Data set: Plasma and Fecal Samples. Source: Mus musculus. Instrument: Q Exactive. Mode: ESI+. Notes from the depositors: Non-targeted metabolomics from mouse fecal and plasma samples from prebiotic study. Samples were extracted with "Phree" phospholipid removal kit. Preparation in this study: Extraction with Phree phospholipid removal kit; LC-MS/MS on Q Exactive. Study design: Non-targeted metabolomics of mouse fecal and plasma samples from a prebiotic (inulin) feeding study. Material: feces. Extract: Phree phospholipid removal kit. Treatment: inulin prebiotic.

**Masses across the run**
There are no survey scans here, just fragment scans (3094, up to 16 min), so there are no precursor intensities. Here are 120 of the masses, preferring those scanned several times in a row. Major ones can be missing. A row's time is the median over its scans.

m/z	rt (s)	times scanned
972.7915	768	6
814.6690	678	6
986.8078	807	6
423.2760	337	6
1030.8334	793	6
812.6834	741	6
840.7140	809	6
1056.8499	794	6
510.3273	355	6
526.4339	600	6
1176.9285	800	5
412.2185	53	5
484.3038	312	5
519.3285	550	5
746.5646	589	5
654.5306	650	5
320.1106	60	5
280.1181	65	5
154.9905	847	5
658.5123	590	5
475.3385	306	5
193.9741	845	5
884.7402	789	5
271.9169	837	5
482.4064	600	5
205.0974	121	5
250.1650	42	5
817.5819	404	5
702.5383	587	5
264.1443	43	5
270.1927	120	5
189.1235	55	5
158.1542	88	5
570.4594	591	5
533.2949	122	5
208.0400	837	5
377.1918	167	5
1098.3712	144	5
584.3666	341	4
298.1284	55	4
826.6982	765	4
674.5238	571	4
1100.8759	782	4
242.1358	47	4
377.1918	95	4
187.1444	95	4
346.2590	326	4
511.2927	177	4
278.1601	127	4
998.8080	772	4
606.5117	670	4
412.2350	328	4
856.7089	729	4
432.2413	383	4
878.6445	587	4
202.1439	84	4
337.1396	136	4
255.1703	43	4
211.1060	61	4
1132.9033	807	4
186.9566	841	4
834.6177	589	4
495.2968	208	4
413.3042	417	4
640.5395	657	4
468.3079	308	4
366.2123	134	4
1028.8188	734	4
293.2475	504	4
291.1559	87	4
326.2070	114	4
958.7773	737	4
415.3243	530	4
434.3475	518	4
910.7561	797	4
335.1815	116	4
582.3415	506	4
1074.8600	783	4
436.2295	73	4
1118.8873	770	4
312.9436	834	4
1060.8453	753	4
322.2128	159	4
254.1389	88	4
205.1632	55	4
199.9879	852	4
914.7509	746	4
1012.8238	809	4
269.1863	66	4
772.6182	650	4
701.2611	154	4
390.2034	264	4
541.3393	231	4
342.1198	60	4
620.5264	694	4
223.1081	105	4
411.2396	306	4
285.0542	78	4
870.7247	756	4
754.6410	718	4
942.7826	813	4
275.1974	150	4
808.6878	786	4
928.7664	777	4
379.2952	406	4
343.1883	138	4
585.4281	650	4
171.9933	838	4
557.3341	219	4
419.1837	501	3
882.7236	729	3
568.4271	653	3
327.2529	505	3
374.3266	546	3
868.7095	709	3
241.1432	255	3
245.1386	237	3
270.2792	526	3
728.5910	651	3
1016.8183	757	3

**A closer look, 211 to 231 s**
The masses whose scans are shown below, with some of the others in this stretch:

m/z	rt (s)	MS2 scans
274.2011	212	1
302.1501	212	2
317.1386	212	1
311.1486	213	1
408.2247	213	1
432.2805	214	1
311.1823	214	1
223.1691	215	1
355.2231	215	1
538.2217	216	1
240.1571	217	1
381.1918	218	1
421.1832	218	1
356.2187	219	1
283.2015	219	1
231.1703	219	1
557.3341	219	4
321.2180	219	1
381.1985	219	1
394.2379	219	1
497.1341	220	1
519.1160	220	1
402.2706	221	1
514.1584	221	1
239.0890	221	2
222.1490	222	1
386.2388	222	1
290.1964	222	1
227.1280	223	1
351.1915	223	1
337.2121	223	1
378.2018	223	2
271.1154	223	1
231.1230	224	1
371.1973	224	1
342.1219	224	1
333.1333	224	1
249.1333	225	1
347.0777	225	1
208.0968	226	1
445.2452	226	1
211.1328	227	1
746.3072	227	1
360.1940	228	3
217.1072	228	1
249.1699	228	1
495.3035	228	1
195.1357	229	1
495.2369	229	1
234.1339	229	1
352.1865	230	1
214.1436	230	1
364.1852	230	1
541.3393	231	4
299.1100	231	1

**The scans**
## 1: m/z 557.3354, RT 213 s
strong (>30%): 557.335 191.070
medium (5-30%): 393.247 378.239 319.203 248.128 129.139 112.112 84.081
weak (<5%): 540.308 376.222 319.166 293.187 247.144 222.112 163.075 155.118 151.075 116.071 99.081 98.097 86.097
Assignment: Tentative composition C30H45N4O6+. (p = 0.56)

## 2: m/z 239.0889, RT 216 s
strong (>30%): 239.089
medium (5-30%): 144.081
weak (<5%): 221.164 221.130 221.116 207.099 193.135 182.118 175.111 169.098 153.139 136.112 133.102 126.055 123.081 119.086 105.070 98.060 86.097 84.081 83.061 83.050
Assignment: Tentative composition C10H16NaO5+. Another ion of the same compound would help confirm this.

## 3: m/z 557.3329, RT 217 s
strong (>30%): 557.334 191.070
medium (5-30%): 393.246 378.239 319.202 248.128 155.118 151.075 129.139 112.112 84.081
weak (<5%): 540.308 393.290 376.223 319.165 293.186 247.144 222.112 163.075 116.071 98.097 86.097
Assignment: Tentative composition C30H45N4O6+. (p = 0.56)

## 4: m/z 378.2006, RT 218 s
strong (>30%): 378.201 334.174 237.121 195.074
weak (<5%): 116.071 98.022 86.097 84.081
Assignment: Ranked ion formulas (unconfirmed): C17H29N3NaO5+, score 0.11. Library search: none.

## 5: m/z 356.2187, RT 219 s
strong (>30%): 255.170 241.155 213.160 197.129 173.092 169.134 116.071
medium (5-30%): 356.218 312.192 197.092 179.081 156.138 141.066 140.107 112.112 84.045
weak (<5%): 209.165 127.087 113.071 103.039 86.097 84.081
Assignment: Tentative composition C17H30N3O5+. (p = 0.54)

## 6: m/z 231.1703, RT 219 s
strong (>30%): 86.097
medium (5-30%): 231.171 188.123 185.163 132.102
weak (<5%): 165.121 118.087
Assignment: [M+H]+ of C11H22N2O3; a weak lead is H-Ile-Val-OH, CCC(C)C(N)C(=O)NC(C(=O)O)C(C)C or something close to it. (p = 0.55). Likely class: Carboxylic acids and derivatives.
Candidates for C11H22N2O3 [M+H]+, with the chance of each:
- H-Ile-Val-OH, CCC(C)C(N)C(=O)NC(C(=O)O)C(C)C (50%)
- Leucylvaline, CC(C)CC(N)C(=O)NC(C(=O)O)C(C)C (6%)
- something else (44%)

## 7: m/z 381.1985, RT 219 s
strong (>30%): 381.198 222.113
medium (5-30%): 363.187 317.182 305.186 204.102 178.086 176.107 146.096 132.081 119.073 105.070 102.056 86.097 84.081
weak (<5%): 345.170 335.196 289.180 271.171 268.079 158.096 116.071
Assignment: Precursor loses CH2O2 + H2O to 317.182. Small ions: 132.081 C9H10N+, 105.070 C8H9+, 102.056 C4H8NO2+, 86.097 C5H12N+, 84.081 C5H10N+. Ranked ion formulas (unconfirmed): C14H29N4O8+, score 0.33. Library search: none.

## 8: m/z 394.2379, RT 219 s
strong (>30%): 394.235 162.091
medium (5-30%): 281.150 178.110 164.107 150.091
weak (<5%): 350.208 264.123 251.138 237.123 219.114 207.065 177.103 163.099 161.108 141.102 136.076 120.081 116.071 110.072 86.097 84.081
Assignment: Small ions: 161.108 C10H13N2+, 150.091 C9H12NO+, 116.071 C5H10NO2+, 86.097 C5H12N+, 84.081 C5H10N+. Formula: undetermined. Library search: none.

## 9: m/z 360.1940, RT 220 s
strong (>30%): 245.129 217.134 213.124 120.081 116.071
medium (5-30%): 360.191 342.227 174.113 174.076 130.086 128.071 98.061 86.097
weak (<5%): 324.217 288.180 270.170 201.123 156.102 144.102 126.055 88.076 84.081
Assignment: [M+H]+ of C19H25N3O4; probably Phe-Pro-Pro, NC(Cc1ccccc1)C(=O)N1CCCC1C(=O)N1CCCC1C(=O)O or a near isomer. (p = 0.76)

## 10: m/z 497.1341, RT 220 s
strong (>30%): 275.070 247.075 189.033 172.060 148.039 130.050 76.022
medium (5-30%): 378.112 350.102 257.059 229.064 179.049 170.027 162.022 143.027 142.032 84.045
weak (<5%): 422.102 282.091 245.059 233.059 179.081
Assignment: C20H25N4O9S+; most likely C20H24N4O9S as [M+H]+. No structure assigned. (p = 0.80) Likely class: Carboxylic acids and derivatives.

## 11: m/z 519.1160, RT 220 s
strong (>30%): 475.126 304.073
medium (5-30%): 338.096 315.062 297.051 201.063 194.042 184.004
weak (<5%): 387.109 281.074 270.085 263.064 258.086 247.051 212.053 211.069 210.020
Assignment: Elutes with scan 10, and together they fit one molecule, C20H24N4O9S, as [M+H]+ there and [M+Na]+ here. That would make the ion C20H24N4NaO9S+.

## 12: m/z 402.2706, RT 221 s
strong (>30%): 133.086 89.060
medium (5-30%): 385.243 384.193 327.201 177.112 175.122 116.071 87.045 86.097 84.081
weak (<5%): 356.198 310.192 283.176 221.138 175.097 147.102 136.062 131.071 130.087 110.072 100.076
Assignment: Precursor loses NH3 to 385.243. C17H40NO9+; most likely C17H36O9 as [M+NH4]+. No structure assigned. (p = 0.85). Likely class: Organooxygen compounds. This scan alone may not settle the call.
Candidates for C17H36O9 [M+NH4]+, with the chance of each:
- COCCOCCOCCOCCOCCOCCOCCOCCO (19%)
- OCCOCCOCCOCCCOCCOCCOCCOCCO (in silico) (5%)
- something else (76%)

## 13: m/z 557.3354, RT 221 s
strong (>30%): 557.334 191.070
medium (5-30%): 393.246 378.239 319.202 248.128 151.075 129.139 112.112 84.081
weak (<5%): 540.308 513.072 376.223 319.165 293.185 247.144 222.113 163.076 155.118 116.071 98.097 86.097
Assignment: Tentative composition C30H45N4O6+. (p = 0.56)

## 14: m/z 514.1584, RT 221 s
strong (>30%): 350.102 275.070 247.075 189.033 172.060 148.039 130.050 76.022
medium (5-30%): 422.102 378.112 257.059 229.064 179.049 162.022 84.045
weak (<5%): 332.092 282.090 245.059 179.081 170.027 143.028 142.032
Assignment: Small ions: 130.050 C5H8NO3+, 84.045 C4H6NO+. Formula: undetermined. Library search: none.

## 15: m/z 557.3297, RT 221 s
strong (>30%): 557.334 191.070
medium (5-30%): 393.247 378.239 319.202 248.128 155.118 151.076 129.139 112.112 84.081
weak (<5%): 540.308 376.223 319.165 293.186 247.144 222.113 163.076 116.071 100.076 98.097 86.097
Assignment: Tentative composition C30H45N4O6+. (p = 0.56)

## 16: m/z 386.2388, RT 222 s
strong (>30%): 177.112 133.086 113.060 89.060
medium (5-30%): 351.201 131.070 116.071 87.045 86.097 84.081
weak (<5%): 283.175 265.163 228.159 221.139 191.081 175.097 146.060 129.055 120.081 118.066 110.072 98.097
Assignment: Precursor loses H2O + NH3 to 351.201. Ion formula C16H36NO9+; adduct and structure open. This scan alone may not settle the call. (p = 0.95)

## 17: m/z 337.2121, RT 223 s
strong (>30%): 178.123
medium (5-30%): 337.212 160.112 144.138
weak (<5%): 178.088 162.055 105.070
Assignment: C18H29N2O4+; most likely C18H28N2O4 as [M+H]+. No structure assigned. (p = 0.82)

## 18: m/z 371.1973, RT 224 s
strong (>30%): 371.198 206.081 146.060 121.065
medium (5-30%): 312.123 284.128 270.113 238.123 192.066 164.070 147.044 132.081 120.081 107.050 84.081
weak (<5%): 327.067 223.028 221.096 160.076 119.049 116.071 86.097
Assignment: C21H27N2O4+; most likely C21H27N2O4 as [M]+. No structure assigned. (p = 0.86).
Candidates for C21H27N2O4 [M]+, with the chance of each:
- C[N+](C)(C)C(Cc1ccc(O)cc1)C(=O)NC(Cc1ccccc1)C(=O)O (in silico) (22%)
- something else (78%)

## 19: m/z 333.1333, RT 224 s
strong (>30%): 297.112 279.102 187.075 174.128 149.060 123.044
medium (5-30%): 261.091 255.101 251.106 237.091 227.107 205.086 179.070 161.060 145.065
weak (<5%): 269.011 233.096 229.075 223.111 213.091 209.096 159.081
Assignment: Ion formula C18H21O6+; adduct and structure open. (p = 1.00)

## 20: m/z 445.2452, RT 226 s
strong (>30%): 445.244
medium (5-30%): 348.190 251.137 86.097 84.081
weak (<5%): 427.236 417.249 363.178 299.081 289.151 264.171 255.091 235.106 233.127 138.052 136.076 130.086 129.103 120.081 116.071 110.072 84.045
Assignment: Precursor loses H2O to 427.236. Tentative composition C23H33N4O5+. (p = 0.55)

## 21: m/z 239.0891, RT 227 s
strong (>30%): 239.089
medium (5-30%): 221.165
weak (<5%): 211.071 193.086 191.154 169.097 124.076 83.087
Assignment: Ion formula C10H16NaO5+; adduct and structure open. Another ion of the same compound would help confirm this.

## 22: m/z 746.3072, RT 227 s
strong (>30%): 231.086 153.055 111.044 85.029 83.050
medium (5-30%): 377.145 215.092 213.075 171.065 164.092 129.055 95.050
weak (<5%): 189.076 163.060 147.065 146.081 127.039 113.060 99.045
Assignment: Tentative composition C30H52NO20+. (p = 0.55).
Candidates for C30H48O20 [M+NH4]+, with the chance of each:
- CC(=O)OC1C(C)OC(OC2C(OC(C)=O)C(C)OC(OC3C(O)C(C)OC(O)C3O)C2OC(C)=O)C(O)C1OC1OC(C)C(O)C(O)C1O (11%)
- CC(=O)OC1C(C)OC(OC2C(C)OC(O)C(O)C2O)C(O)C1OC1OC(C)C(OC(C)=O)C(OC2OC(C)C(O)C(O)C2O)C1OC(C)=O (8%)
- something else (81%)

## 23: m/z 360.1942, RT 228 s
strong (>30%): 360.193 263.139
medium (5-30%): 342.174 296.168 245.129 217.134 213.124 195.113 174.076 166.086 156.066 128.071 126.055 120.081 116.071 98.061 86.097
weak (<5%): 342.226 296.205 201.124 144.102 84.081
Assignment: [M+H]+ of C19H25N3O4; probably Pro-Pro-Phe, O=C(O)C(Cc1ccccc1)NC(=O)C1CCCN1C(=O)C1CCCN1 or a near isomer. (p = 0.75) Likely class: Polypeptides.

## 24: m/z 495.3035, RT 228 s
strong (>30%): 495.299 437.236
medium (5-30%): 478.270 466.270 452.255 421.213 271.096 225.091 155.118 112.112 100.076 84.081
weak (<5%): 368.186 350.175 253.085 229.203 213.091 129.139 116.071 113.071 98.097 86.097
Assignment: Small ions: 129.139 C7H17N2+, 112.112 C7H14N+, 100.076 C5H10NO+, 98.097 C6H12N+, 84.081 C5H10N+. Formula: undetermined. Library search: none.

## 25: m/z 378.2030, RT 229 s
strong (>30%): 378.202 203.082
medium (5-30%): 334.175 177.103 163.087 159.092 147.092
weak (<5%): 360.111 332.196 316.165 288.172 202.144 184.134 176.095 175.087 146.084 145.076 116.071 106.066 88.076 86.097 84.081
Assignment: Tentative composition C19H28N3O5+. Another ion of the same compound would help confirm this. (p = 0.60)

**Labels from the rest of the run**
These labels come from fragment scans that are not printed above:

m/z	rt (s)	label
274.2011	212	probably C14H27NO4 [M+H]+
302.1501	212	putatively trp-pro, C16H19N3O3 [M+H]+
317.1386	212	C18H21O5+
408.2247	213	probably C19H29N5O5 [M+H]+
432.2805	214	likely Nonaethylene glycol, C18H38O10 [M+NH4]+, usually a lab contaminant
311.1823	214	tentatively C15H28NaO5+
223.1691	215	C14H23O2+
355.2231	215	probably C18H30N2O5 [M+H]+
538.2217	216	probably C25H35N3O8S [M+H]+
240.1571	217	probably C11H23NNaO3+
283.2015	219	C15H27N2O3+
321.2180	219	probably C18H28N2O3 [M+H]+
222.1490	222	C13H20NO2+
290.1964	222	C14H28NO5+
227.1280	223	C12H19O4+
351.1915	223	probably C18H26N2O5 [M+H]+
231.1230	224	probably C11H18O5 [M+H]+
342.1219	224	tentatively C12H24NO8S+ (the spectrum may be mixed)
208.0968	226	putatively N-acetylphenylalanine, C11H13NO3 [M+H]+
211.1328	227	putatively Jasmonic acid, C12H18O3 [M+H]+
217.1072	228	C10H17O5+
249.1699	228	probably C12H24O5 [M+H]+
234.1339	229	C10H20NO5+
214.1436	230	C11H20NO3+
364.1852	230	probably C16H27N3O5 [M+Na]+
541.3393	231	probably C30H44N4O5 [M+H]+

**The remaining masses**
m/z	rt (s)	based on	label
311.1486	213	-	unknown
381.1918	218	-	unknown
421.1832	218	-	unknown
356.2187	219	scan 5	tentatively C17H30N3O5+
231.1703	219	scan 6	tentatively H-Ile-Val-OH or an isomer, C11H22N2O3 [M+H]+
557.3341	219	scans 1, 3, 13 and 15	tentatively C30H45N4O6+
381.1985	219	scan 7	unknown
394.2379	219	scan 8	unknown
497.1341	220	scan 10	probably C20H24N4O9S [M+H]+
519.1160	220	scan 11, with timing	probably [M+Na]+ of the molecule that gives 497.1341 (C20H24N4O9S)
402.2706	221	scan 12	probably C17H36O9 [M+NH4]+
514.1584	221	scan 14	unknown
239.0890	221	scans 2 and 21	tentatively C10H16NaO5+
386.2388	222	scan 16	probably C16H36NO9+
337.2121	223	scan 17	probably C18H28N2O4 [M+H]+
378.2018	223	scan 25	tentatively C19H28N3O5+
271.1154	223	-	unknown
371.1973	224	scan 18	probably C21H27N2O4 [M]+
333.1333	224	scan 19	C18H21O6+
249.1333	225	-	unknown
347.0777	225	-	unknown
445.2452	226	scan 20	tentatively C23H33N4O5+
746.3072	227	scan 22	tentatively C30H52NO20+
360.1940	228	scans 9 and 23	likely Phe-Pro-Pro or an isomer, C19H25N3O4 [M+H]+
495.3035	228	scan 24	unknown
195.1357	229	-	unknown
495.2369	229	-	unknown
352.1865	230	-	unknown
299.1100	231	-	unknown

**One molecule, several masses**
- At 220 s, 2 masses probably come from one molecule, C20H24N4O9S: 497.1341 [M+H]+ and 519.1160 [M+Na]+.